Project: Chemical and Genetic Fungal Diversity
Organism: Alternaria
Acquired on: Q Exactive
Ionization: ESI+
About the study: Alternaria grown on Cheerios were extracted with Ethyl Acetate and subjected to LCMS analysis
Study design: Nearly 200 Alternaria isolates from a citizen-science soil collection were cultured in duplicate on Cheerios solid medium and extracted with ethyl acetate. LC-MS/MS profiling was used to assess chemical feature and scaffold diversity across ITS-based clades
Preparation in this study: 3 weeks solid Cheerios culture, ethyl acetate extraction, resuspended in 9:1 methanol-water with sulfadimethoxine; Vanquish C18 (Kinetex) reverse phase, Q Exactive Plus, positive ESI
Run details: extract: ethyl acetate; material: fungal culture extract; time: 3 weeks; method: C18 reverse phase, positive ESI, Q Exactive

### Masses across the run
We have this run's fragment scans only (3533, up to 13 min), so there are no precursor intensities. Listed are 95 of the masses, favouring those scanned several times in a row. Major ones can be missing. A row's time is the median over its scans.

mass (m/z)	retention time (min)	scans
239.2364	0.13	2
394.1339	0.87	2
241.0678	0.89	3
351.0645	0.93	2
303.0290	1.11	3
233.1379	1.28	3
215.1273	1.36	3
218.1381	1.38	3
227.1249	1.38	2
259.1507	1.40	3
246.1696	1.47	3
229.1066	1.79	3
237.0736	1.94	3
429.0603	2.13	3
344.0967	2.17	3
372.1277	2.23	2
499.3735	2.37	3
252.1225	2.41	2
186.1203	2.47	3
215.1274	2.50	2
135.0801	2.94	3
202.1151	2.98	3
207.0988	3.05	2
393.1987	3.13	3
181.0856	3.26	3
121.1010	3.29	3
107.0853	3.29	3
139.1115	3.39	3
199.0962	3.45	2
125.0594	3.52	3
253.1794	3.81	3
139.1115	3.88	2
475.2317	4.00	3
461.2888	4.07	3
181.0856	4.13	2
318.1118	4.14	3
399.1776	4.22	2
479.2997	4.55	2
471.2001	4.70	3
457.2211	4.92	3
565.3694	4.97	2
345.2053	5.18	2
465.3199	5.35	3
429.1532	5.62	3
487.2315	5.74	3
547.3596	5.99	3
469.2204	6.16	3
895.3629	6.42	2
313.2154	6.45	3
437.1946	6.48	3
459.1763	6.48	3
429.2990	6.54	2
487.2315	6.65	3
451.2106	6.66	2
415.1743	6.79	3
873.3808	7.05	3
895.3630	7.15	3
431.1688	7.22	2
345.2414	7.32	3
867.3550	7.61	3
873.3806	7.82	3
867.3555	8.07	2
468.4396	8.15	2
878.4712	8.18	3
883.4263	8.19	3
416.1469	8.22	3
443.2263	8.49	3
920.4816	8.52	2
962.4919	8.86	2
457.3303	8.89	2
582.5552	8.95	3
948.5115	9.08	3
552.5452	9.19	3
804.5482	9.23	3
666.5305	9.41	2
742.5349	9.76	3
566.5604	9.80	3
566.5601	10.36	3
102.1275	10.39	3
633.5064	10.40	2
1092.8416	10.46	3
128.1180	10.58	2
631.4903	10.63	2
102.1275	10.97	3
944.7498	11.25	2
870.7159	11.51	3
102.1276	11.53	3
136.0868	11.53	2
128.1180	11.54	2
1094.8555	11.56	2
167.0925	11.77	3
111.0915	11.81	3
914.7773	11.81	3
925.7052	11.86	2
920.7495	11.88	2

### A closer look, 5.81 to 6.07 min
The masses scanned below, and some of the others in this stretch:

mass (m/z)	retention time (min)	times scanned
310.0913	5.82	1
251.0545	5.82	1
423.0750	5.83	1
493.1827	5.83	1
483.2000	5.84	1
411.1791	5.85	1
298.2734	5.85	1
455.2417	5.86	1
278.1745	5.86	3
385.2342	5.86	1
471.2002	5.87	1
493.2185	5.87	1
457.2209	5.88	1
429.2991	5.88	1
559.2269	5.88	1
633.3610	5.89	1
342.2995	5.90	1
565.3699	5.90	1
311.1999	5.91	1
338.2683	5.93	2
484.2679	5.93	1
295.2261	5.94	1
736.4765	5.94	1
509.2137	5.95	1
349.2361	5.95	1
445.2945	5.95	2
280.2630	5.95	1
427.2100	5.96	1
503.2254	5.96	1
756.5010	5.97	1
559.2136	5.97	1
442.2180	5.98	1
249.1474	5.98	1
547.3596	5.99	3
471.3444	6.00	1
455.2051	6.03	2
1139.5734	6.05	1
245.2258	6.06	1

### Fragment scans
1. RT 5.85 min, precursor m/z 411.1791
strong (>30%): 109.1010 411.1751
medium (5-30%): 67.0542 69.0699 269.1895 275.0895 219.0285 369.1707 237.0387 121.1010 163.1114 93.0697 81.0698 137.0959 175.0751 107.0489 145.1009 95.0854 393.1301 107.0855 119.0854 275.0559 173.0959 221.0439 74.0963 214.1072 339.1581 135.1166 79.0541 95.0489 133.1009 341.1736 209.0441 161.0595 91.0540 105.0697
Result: Ion formula probably C24H27O6+.
Fragment ions:
- 411.1751 C24H27O6+ precursor
- 341.1736 C21H25O4+ loss of C3H2O2
- 339.1581 C21H23O4+ loss of C3H4O2
- 237.0387 C11H9O6+ loss of C13H18
- 221.0439 C11H9O5+ loss of C13H18O
- 219.0285 C11H7O5+ loss of C13H20O
- 209.0441 C10H9O5+
- 175.0751 C11H11O2+
- 173.0959 C12H13O+
- 163.1114 C11H15O+
- 161.0595 C10H9O2+
- 145.1009 C11H13+
- 137.0959 C9H13O+
- 135.1166 C10H15+
- 133.1009 C10H13+
- 119.0854 C9H11+
- 109.1010 C8H13+
- 107.0855 C8H11+
- 107.0489 C7H7O+
- 105.0697 C8H9+
- 95.0854 C7H11+
- 95.0489 C6H7O+
- 93.0697 C7H9+
- 91.0540 C7H7+
- 81.0698 C6H9+
- 79.0541 C6H7+
- 69.0699 C5H9+
- 67.0542 C5H7+

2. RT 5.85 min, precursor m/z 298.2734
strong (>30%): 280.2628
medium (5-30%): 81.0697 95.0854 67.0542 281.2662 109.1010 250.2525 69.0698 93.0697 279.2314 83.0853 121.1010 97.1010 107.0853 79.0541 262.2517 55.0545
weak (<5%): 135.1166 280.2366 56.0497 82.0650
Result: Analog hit: SPB 17:1;O2 | [M+H]+ | delta +12.0000 | +C. Formula C18H35NO2, [M+H]+. Treat the relationship as a lead only.
Fragment ions:
- 280.2628 C18H34NO+ loss of H2O
- 262.2517 C18H32N+ loss of 2 H2O
- 250.2525 C17H32N+ loss of CH4O2
- 135.1166 C10H15+
- 109.1010 C8H13+ loss of C10H23NO2
- 107.0853 C8H11+
- 97.1010 C7H13+
- 95.0854 C7H11+
- 93.0697 C7H9+
- 83.0853 C6H11+
- 82.0650 C5H8N+
- 81.0697 C6H9+
- 79.0541 C6H7+
- 69.0698 C5H9+
- 67.0542 C5H7+
- 56.0497 C3H6N+
- 55.0545 C4H7+

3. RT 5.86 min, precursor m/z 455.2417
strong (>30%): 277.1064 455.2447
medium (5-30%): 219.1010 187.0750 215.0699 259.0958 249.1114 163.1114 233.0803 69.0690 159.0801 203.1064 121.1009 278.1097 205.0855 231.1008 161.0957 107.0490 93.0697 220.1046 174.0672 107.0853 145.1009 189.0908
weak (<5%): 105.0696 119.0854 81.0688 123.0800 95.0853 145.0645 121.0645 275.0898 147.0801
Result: Ranked ion formulas (unconfirmed): C27H35O6+ 0.74. If C27H35O6+: assigned ions: 277.1064 C15H17O5+, 259.0958 C15H15O4+, 249.1114 C14H17O4+, 233.0803 C13H13O4+, 231.1008 C14H15O3+, 219.1010 C13H15O3+, 215.0699 C13H11O3+, 205.0855 C12H13O3+, 203.1064 C13H15O2+, 189.0908 C12H13O2+, 187.0750 C12H11O2+, 163.1114 C11H15O+, 161.0957 C11H13O+, 159.0801 C11H11O+, 147.0801 C10H11O+, 145.1009 C11H13+, 145.0645 C10H9O+, 123.0800 C8H11O+, 121.0645 C8H9O+, 119.0854 C9H11+, 107.0853 C8H11+, 107.0490 C7H7O+, 105.0696 C8H9+, 95.0853 C7H11+, 93.0697 C7H9+, 81.0688 C6H9+, 69.0690 C5H9+.

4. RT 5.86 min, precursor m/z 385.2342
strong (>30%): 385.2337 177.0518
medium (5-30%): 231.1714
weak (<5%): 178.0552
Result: Ion C22H34NaO4+, likely [M+Na]+ of C22H34O4; structure open.
Fragment ions:
- 385.2337 C22H34NaO4+ precursor
- 231.1714 C14H24NaO+ loss of C8H10O3
- 177.0518 C8H10NaO3+
Candidates for C22H34O4 [M+Na]+, with the chance of each:
- Bicycloalternarene 5, COC1CCC(=O)C(CC2C(C(C)=CCC=C(C)C)CCC2(C)O)=C1O (7%)
- Tricycloalternarene 11b, COC1CCC2=C(CC3C(C(C)CCCC(C)CO)=CCC3(C)O2)C1=O (5%)
- Tricycloalternarene 11a, COC1CCC(=O)C2=C1OC1(C)CC=C(C(C)CCCC(C)CO)C1C2 (3%)
- other (85%)

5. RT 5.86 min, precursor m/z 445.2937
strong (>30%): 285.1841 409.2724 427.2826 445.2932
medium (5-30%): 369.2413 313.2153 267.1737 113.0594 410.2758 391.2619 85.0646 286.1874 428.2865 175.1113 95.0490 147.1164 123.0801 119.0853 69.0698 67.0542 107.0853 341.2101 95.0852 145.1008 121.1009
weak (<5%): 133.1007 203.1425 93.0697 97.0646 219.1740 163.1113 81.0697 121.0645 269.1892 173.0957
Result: Ion formula C27H41O5+; adduct and structure open.
Fragment ions:
- 445.2932 C27H41O5+ precursor
- 427.2826 C27H39O4+ loss of H2O
- 409.2724 C27H37O3+ loss of 2 H2O
- 391.2619 C27H35O2+ loss of 3 H2O
- 369.2413 C24H33O3+ loss of C3H8O2
- 341.2101 C22H29O3+ loss of C5H12O2
- 313.2153 C21H29O2+ loss of C6H12O3
- 285.1841 C19H25O2+ loss of C8H16O3
- 269.1892 C19H25O+ loss of C8H16O4
- 267.1737 C19H23O+ loss of C8H18O4
- 219.1740 C15H23O+
- 203.1425 C14H19O+
- 175.1113 C12H15O+
- 173.0957 C12H13O+
- 163.1113 C11H15O+
- 147.1164 C11H15+
- 145.1008 C11H13+
- 133.1007 C10H13+
- 123.0801 C8H11O+
- 121.0645 C8H9O+
- 119.0853 C9H11+
- 113.0594 C6H9O2+
- 107.0853 C8H11+
- 97.0646 C6H9O+
- 95.0852 C7H11+
- 95.0490 C6H7O+
- 93.0697 C7H9+
- 85.0646 C5H9O+
- 81.0697 C6H9+
- 69.0698 C5H9+
- 67.0542 C5H7+

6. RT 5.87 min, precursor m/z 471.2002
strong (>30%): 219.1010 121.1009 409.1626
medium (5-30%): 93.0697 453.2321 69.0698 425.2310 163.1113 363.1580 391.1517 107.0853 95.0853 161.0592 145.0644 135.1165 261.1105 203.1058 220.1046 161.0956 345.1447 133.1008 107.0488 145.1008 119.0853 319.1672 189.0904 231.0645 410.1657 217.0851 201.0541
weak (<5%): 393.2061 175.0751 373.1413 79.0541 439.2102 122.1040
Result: Ion C26H31O8+, likely [M+H]+ of C26H30O8; structure open.
Fragment ions:
- 409.1626 C24H25O6+ loss of C2H6O2
- 393.2061 C25H29O4+ loss of CH2O4
- 363.1580 C23H23O4+ loss of C3H8O4
- 231.0645 C13H11O4+
- 219.1010 C13H15O3+
- 217.0851 C13H13O3+
- 203.1058 C13H15O2+
- 201.0541 C12H9O3+
- 189.0904 C12H13O2+
- 175.0751 C11H11O2+
- 163.1113 C11H15O+
- 161.0956 C11H13O+
- 161.0592 C10H9O2+
- 145.1008 C11H13+
- 145.0644 C10H9O+
- 135.1165 C10H15+
- 133.1008 C10H13+
- 119.0853 C9H11+
- 107.0853 C8H11+
- 107.0488 C7H7O+
- 95.0853 C7H11+
- 93.0697 C7H9+
- 79.0541 C6H7+
- 69.0698 C5H9+

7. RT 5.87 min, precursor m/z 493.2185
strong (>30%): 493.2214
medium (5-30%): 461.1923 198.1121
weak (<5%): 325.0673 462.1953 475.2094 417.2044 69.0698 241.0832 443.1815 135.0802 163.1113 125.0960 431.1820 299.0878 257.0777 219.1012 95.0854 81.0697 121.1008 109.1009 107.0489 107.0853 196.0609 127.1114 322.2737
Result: Ion formula probably C27H34NaO7+.
Fragment ions:
- 493.2214 C27H34NaO7+ precursor
- 475.2094 C27H32NaO6+ loss of H2O
- 461.1923 C26H30NaO6+ loss of CH4O
- 431.1820 C25H28NaO5+ loss of C2H6O2
- 417.2044 C27H29O4+
- 325.0673 C16H14NaO6+ loss of C11H20O
- 299.0878 C15H16NaO5+ loss of C12H18O2
- 257.0777 C13H14NaO4+
- 241.0832 C13H14NaO3+
- 219.1012 C13H15O3+
- 163.1113 C11H15O+
- 135.0802 C9H11O+
- 127.1114 C8H15O+
- 125.0960 C8H13O+
- 109.1009 C8H13+
- 107.0853 C8H11+
- 107.0489 C7H7O+
- 95.0854 C7H11+
- 81.0697 C6H9+
- 69.0698 C5H9+

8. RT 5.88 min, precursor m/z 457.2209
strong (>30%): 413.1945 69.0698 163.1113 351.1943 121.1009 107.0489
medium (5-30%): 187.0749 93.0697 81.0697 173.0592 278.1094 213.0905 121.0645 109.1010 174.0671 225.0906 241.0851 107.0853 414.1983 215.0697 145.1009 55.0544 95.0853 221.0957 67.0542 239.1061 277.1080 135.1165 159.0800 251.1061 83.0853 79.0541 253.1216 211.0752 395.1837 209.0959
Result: Ion formula probably C26H33O7+.
Fragment ions:
- 413.1945 C24H29O6+ loss of C2H4O
- 395.1837 C24H27O5+ loss of C2H6O2
- 351.1943 C23H27O3+ loss of C3H6O4
- 253.1216 C17H17O2+
- 251.1061 C17H15O2+
- 241.0851 C15H13O3+
- 239.1061 C16H15O2+
- 225.0906 C15H13O2+
- 221.0957 C16H13O+
- 215.0697 C13H11O3+
- 213.0905 C14H13O2+
- 211.0752 C14H11O2+
- 209.0959 C15H13O+
- 187.0749 C12H11O2+
- 174.0671 C11H10O2+•
- 173.0592 C11H9O2+
- 163.1113 C11H15O+
- 159.0800 C11H11O+
- 145.1009 C11H13+
- 135.1165 C10H15+
- 121.0645 C8H9O+
- 109.1010 C8H13+
- 107.0853 C8H11+
- 107.0489 C7H7O+
- 95.0853 C7H11+
- 93.0697 C7H9+
- 83.0853 C6H11+
- 81.0697 C6H9+
- 79.0541 C6H7+
- 69.0698 C5H9+
- 67.0542 C5H7+
- 55.0544 C4H7+

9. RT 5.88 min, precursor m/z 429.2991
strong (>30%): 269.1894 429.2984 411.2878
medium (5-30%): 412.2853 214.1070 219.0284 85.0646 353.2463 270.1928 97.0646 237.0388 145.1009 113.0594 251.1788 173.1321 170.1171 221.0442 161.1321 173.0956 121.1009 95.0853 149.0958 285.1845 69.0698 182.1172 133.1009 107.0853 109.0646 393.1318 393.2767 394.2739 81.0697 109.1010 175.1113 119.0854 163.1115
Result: Ion C27H41O4+, likely [M+H]+ of C27H40O4; structure open.
Fragment ions:
- 429.2984 C27H41O4+ precursor
- 411.2878 C27H39O3+ loss of H2O
- 393.2767 C27H37O2+ loss of 2 H2O
- 353.2463 C24H33O2+ loss of C3H8O2
- 285.1845 C19H25O2+ loss of C8H16O2
- 269.1894 C19H25O+ loss of C8H16O3
- 251.1788 C19H23+ loss of C8H18O4
- 175.1113 C12H15O+
- 173.1321 C13H17+
- 173.0956 C12H13O+
- 163.1115 C11H15O+
- 161.1321 C12H17+
- 149.0958 C10H13O+
- 145.1009 C11H13+
- 133.1009 C10H13+
- 119.0854 C9H11+
- 113.0594 C6H9O2+
- 109.1010 C8H13+
- 109.0646 C7H9O+
- 107.0853 C8H11+
- 97.0646 C6H9O+
- 95.0853 C7H11+
- 85.0646 C5H9O+
- 81.0697 C6H9+
- 69.0698 C5H9+
Candidates for C27H40O4 [M+H]+, with the chance of each:
- CC1C2C(CC3C4CCC5=CC(=O)CCC5(C)C4CCC32C)OC12CCC(C)(CO)O2 (in silico) (6%)
- CC1C2C(CC3C4CC=C5CC(=O)CCC5(C)C4CCC32C)OC12CCC(C)(O)CO2 (4%)
- CC(CCC1OC2CC3C4CCC5=CC(=O)CCC5(C)C4CCC3(C)C2C1C)C(=O)O (4%)
- other (86%)

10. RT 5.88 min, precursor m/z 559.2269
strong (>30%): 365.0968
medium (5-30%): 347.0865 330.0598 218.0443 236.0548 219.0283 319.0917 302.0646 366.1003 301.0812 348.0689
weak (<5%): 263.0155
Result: Ion formula C28H35N2O10+; adduct and structure open.
Fragment ions:
- 365.0968 C16H17N2O8+ loss of C12H18O2
- 347.0865 C16H15N2O7+
- 330.0598 C16H12NO7+
- 319.0917 C15H15N2O6+
- 302.0646 C15H12NO6+
- 301.0812 C15H13N2O5+
- 236.0548 C11H10NO5+
- 219.0283 C11H7O5+
- 218.0443 C11H8NO4+

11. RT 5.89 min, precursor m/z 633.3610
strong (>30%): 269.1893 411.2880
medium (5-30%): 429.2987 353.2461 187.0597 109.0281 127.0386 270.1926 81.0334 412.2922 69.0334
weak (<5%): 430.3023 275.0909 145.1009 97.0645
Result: Ion C35H53O10+, likely [M+H]+ of C35H52O10; structure open.
Fragment ions:
- 429.2987 C27H41O4+
- 411.2880 C27H39O3+
- 353.2461 C24H33O2+
- 275.0909 C15H15O5+
- 269.1893 C19H25O+
- 187.0597 C8H11O5+
- 145.1009 C11H13+
- 127.0386 C6H7O3+
- 109.0281 C6H5O2+
- 97.0645 C6H9O+
- 81.0334 C5H5O+
- 69.0334 C4H5O+

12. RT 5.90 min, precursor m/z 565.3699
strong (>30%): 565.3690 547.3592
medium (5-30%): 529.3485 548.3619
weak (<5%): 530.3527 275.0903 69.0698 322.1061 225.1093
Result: Ion C30H54NaO8+, likely [M+Na]+ of C30H54O8; structure open.
Fragment ions:
- 565.3690 C30H54NaO8+ precursor
- 547.3592 C30H52NaO7+ loss of H2O
- 225.1093 C10H18NaO4+
- 69.0698 C5H9+

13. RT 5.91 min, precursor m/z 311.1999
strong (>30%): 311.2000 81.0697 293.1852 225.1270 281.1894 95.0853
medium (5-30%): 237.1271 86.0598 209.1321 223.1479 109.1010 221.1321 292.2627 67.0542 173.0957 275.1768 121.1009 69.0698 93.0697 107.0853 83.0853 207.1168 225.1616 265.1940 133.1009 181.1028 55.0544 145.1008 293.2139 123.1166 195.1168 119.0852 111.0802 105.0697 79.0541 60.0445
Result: Ion formula C21H27O2+; adduct and structure open.
Fragment ions:
- 311.2000 C21H27O2+ precursor
- 281.1894 C20H25O+ loss of CH2O
- 265.1940 C20H25+ loss of CH2O2
- 237.1271 C17H17O+ loss of C4H10O
- 225.1270 C16H17O+ loss of C5H10O
- 223.1479 C17H19+ loss of C4H8O2
- 221.1321 C17H17+ loss of C4H10O2
- 209.1321 C16H17+ loss of C5H10O2
- 207.1168 C16H15+ loss of C5H12O2
- 195.1168 C15H15+ loss of C6H12O2
- 173.0957 C12H13O+ loss of C9H14O
- 145.1008 C11H13+ loss of C10H14O2
- 133.1009 C10H13+ loss of C11H14O2
- 123.1166 C9H15+ loss of C12H12O2
- 119.0852 C9H11+ loss of C12H16O2
- 111.0802 C7H11O+
- 109.1010 C8H13+
- 107.0853 C8H11+
- 105.0697 C8H9+
- 95.0853 C7H11+
- 93.0697 C7H9+
- 83.0853 C6H11+
- 81.0697 C6H9+
- 79.0541 C6H7+
- 69.0698 C5H9+
- 67.0542 C5H7+
- 55.0544 C4H7+

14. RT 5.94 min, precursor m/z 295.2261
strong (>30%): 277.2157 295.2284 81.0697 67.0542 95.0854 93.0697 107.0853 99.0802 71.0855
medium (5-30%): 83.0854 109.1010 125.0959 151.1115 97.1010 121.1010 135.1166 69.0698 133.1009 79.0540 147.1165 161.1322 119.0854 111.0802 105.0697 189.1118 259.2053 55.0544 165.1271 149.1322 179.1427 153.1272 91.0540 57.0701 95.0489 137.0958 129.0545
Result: Ion formula C18H31O3+; adduct and structure open.
Fragment ions:
- 295.2284 C18H31O3+ precursor
- 277.2157 C18H29O2+ loss of H2O
- 259.2053 C18H27O+ loss of 2 H2O
- 179.1427 C12H19O+ loss of C6H12O2
- 165.1271 C11H17O+ loss of C7H14O2
- 161.1322 C12H17+ loss of C6H14O3
- 153.1272 C10H17O+ loss of C8H14O2
- 151.1115 C10H15O+ loss of C8H16O2
- 149.1322 C11H17+ loss of C7H14O3
- 147.1165 C11H15+ loss of C7H16O3
- 137.0958 C9H13O+ loss of C9H18O2
- 135.1166 C10H15+ loss of C8H16O3
- 133.1009 C10H13+ loss of C8H18O3
- 129.0545 C6H9O3+ loss of C12H22
- 125.0959 C8H13O+ loss of C10H18O2
- 119.0854 C9H11+ loss of C9H20O3
- 111.0802 C7H11O+ loss of C11H20O2
- 109.1010 C8H13+ loss of C10H18O3
- 107.0853 C8H11+ loss of C10H20O3
- 105.0697 C8H9+ loss of C10H22O3
- 99.0802 C6H11O+ loss of C12H20O2
- 97.1010 C7H13+ loss of C11H18O3
- 95.0854 C7H11+
- 95.0489 C6H7O+
- 93.0697 C7H9+
- 91.0540 C7H7+
- 83.0854 C6H11+
- 81.0697 C6H9+
- 79.0540 C6H7+
- 71.0855 C5H11+
- 69.0698 C5H9+
- 67.0542 C5H7+
- 57.0701 C4H9+
- 55.0544 C4H7+

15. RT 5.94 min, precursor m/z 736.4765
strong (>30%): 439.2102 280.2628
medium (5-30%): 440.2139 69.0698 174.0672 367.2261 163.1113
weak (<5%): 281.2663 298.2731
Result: Ranked ion formulas (unconfirmed): C44H66NO8+ 0.54. The first would be C44H65NO8 as [M+H]+. If C44H66NO8+: fragments: 439.2102 C26H31O6+, 367.2261 C24H31O3+, 298.2731 C18H36NO2+, 280.2628 C18H34NO+, 163.1113 C11H15O+, 69.0698 C5H9+.

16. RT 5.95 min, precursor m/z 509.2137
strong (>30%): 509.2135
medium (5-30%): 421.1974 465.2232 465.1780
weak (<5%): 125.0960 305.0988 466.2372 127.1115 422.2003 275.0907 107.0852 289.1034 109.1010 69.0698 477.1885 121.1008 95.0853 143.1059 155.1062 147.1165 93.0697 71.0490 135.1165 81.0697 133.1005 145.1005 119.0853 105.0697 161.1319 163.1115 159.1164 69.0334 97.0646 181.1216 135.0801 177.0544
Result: Ion formula probably C27H34NaO8+. This ion alone may not settle the call.
Fragment ions:
- 509.2135 C27H34NaO8+ precursor
- 477.1885 C26H30NaO7+ loss of CH4O
- 465.2232 C26H34NaO6+ loss of CO2
- 421.1974 C24H30NaO5+ loss of C3H4O3
- 305.0988 C14H18NaO6+
- 289.1034 C14H18NaO5+
- 275.0907 C15H15O5+
- 181.1216 C11H17O2+
- 177.0544 C10H9O3+
- 163.1115 C11H15O+
- 161.1319 C12H17+
- 159.1164 C12H15+
- 155.1062 C9H15O2+
- 147.1165 C11H15+
- 145.1005 C11H13+
- 143.1059 C8H15O2+
- 135.1165 C10H15+
- 135.0801 C9H11O+
- 133.1005 C10H13+
- 127.1115 C8H15O+
- 125.0960 C8H13O+
- 119.0853 C9H11+
- 109.1010 C8H13+
- 107.0852 C8H11+
- 105.0697 C8H9+
- 97.0646 C6H9O+
- 95.0853 C7H11+
- 93.0697 C7H9+
- 81.0697 C6H9+
- 71.0490 C4H7O+
- 69.0698 C5H9+
- 69.0334 C4H5O+

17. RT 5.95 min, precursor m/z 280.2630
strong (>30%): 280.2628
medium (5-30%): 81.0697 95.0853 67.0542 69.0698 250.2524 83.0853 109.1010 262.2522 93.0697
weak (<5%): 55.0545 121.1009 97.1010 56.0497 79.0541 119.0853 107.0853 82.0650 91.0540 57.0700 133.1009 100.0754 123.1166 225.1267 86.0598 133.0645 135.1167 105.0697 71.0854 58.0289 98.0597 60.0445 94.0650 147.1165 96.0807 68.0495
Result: Ion formula C18H34NO+; adduct and structure open.
Fragment ions:
- 280.2628 C18H34NO+ precursor
- 262.2522 C18H32N+ loss of H2O
- 250.2524 C17H32N+ loss of CH2O
- 147.1165 C11H15+
- 135.1167 C10H15+ loss of C8H19NO
- 133.1009 C10H13+
- 123.1166 C9H15+ loss of C9H19NO
- 119.0853 C9H11+
- 109.1010 C8H13+ loss of C10H21NO
- 107.0853 C8H11+ loss of C10H23NO
- 105.0697 C8H9+
- 100.0754 C5H10NO+ loss of C13H24
- 98.0597 C5H8NO+ loss of C13H26
- 97.1010 C7H13+ loss of C11H21NO
- 96.0807 C6H10N+ loss of C12H24O
- 95.0853 C7H11+ loss of C11H23NO
- 94.0650 C6H8N+ loss of C12H26O
- 93.0697 C7H9+ loss of C11H25NO
- 91.0540 C7H7+
- 86.0598 C4H8NO+ loss of C14H26
- 83.0853 C6H11+ loss of C12H23NO
- 82.0650 C5H8N+ loss of C13H26O
- 81.0697 C6H9+ loss of C12H25NO
- 79.0541 C6H7+
- 71.0854 C5H11+
- 69.0698 C5H9+
- 68.0495 C4H6N+
- 67.0542 C5H7+
- 60.0445 C2H6NO+
- 58.0289 C2H4NO+
- 57.0700 C4H9+
- 56.0497 C3H6N+
- 55.0545 C4H7+

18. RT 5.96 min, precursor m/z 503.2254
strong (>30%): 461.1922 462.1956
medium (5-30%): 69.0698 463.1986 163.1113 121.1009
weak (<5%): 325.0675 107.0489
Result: Ion formula probably C27H35O9+. This ion alone may not settle the call. Much of the strong signal is not assigned to this ion.

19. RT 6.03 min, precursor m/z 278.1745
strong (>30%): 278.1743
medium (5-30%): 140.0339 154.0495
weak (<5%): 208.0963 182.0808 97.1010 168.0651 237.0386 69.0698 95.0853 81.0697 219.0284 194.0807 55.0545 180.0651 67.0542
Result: Ion C16H24NO3+, likely [M+H]+ of C16H23NO3; structure open.
Fragment ions:
- 278.1743 C16H24NO3+ precursor
- 208.0963 C11H14NO3+ loss of C5H10
- 194.0807 C10H12NO3+ loss of C6H12
- 182.0808 C9H12NO3+ loss of C7H12
- 180.0651 C9H10NO3+ loss of C7H14
- 168.0651 C8H10NO3+ loss of C8H14
- 154.0495 C7H8NO3+ loss of C9H16
- 140.0339 C6H6NO3+ loss of C10H18
- 97.1010 C7H13+ loss of C9H11NO3
- 95.0853 C7H11+ loss of C9H13NO3
- 81.0697 C6H9+ loss of C10H15NO3
- 69.0698 C5H9+
- 67.0542 C5H7+
- 55.0545 C4H7+
Candidates for C16H23NO3 [M+H]+, with the chance of each:
- Cordypyridone B, C=CC1(C)CC(C)CC(C)C1c1c(O)ccn(O)c1=O (33%)
- CC1CC(C)C2c3c(ccn(O)c3=O)OC(C)C2(C)C1 (16%)
- C=CCC1CC(C)CC(C)C1c1c(O)ccn(O)c1=O (12%)
- Hypocrellutin A, CC1CC(C)C2c3c(ccn(O)c3=O)OC(C)(C1)C2C (10%)
- other (29%)

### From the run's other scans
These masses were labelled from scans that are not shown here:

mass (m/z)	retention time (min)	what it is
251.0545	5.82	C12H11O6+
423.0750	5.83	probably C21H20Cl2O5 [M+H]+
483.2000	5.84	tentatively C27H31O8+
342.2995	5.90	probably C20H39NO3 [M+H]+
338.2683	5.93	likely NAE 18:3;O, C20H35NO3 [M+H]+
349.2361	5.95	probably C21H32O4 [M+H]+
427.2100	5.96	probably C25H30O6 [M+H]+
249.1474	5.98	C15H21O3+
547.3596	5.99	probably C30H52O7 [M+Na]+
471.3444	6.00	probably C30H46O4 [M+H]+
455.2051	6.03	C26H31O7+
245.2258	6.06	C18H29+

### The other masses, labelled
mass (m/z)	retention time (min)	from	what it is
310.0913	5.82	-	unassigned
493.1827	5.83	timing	probably [M+Na]+ of the molecule that gives 471.2002 (C26H30O8)
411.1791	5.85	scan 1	tentatively C24H27O6+
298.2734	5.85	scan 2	probably C18H35NO2 [M+H]+
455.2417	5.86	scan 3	unassigned
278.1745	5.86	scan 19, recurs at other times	probably C16H23NO3 [M+H]+ (perhaps background, or a peak's tail)
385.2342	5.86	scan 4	probably C22H34O4 [M+Na]+
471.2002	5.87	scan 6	probably C26H30O8 [M+H]+
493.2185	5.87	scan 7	tentatively C27H34NaO7+
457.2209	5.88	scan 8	tentatively C26H33O7+
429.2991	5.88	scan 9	probably C27H40O4 [M+H]+
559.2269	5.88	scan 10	C28H35N2O10+
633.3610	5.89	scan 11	probably C35H52O10 [M+H]+
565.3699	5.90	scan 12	probably C30H54O8 [M+Na]+
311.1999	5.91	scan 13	C21H27O2+
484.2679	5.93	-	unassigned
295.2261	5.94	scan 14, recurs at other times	C18H31O3+ (perhaps background, or a peak's tail)
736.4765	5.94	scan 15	unassigned
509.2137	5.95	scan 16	tentatively C27H34NaO8+
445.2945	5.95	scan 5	C27H41O5+
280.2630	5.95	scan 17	C18H34NO+
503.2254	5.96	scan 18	tentatively C27H35O9+ (the spectrum may be mixed)
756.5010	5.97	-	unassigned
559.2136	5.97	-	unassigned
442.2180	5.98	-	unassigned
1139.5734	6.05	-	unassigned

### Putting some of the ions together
- At 5.87 min, 2 masses probably come from one molecule, C26H30O8: 471.2002 [M+H]+ and 493.1827 [M+Na]+.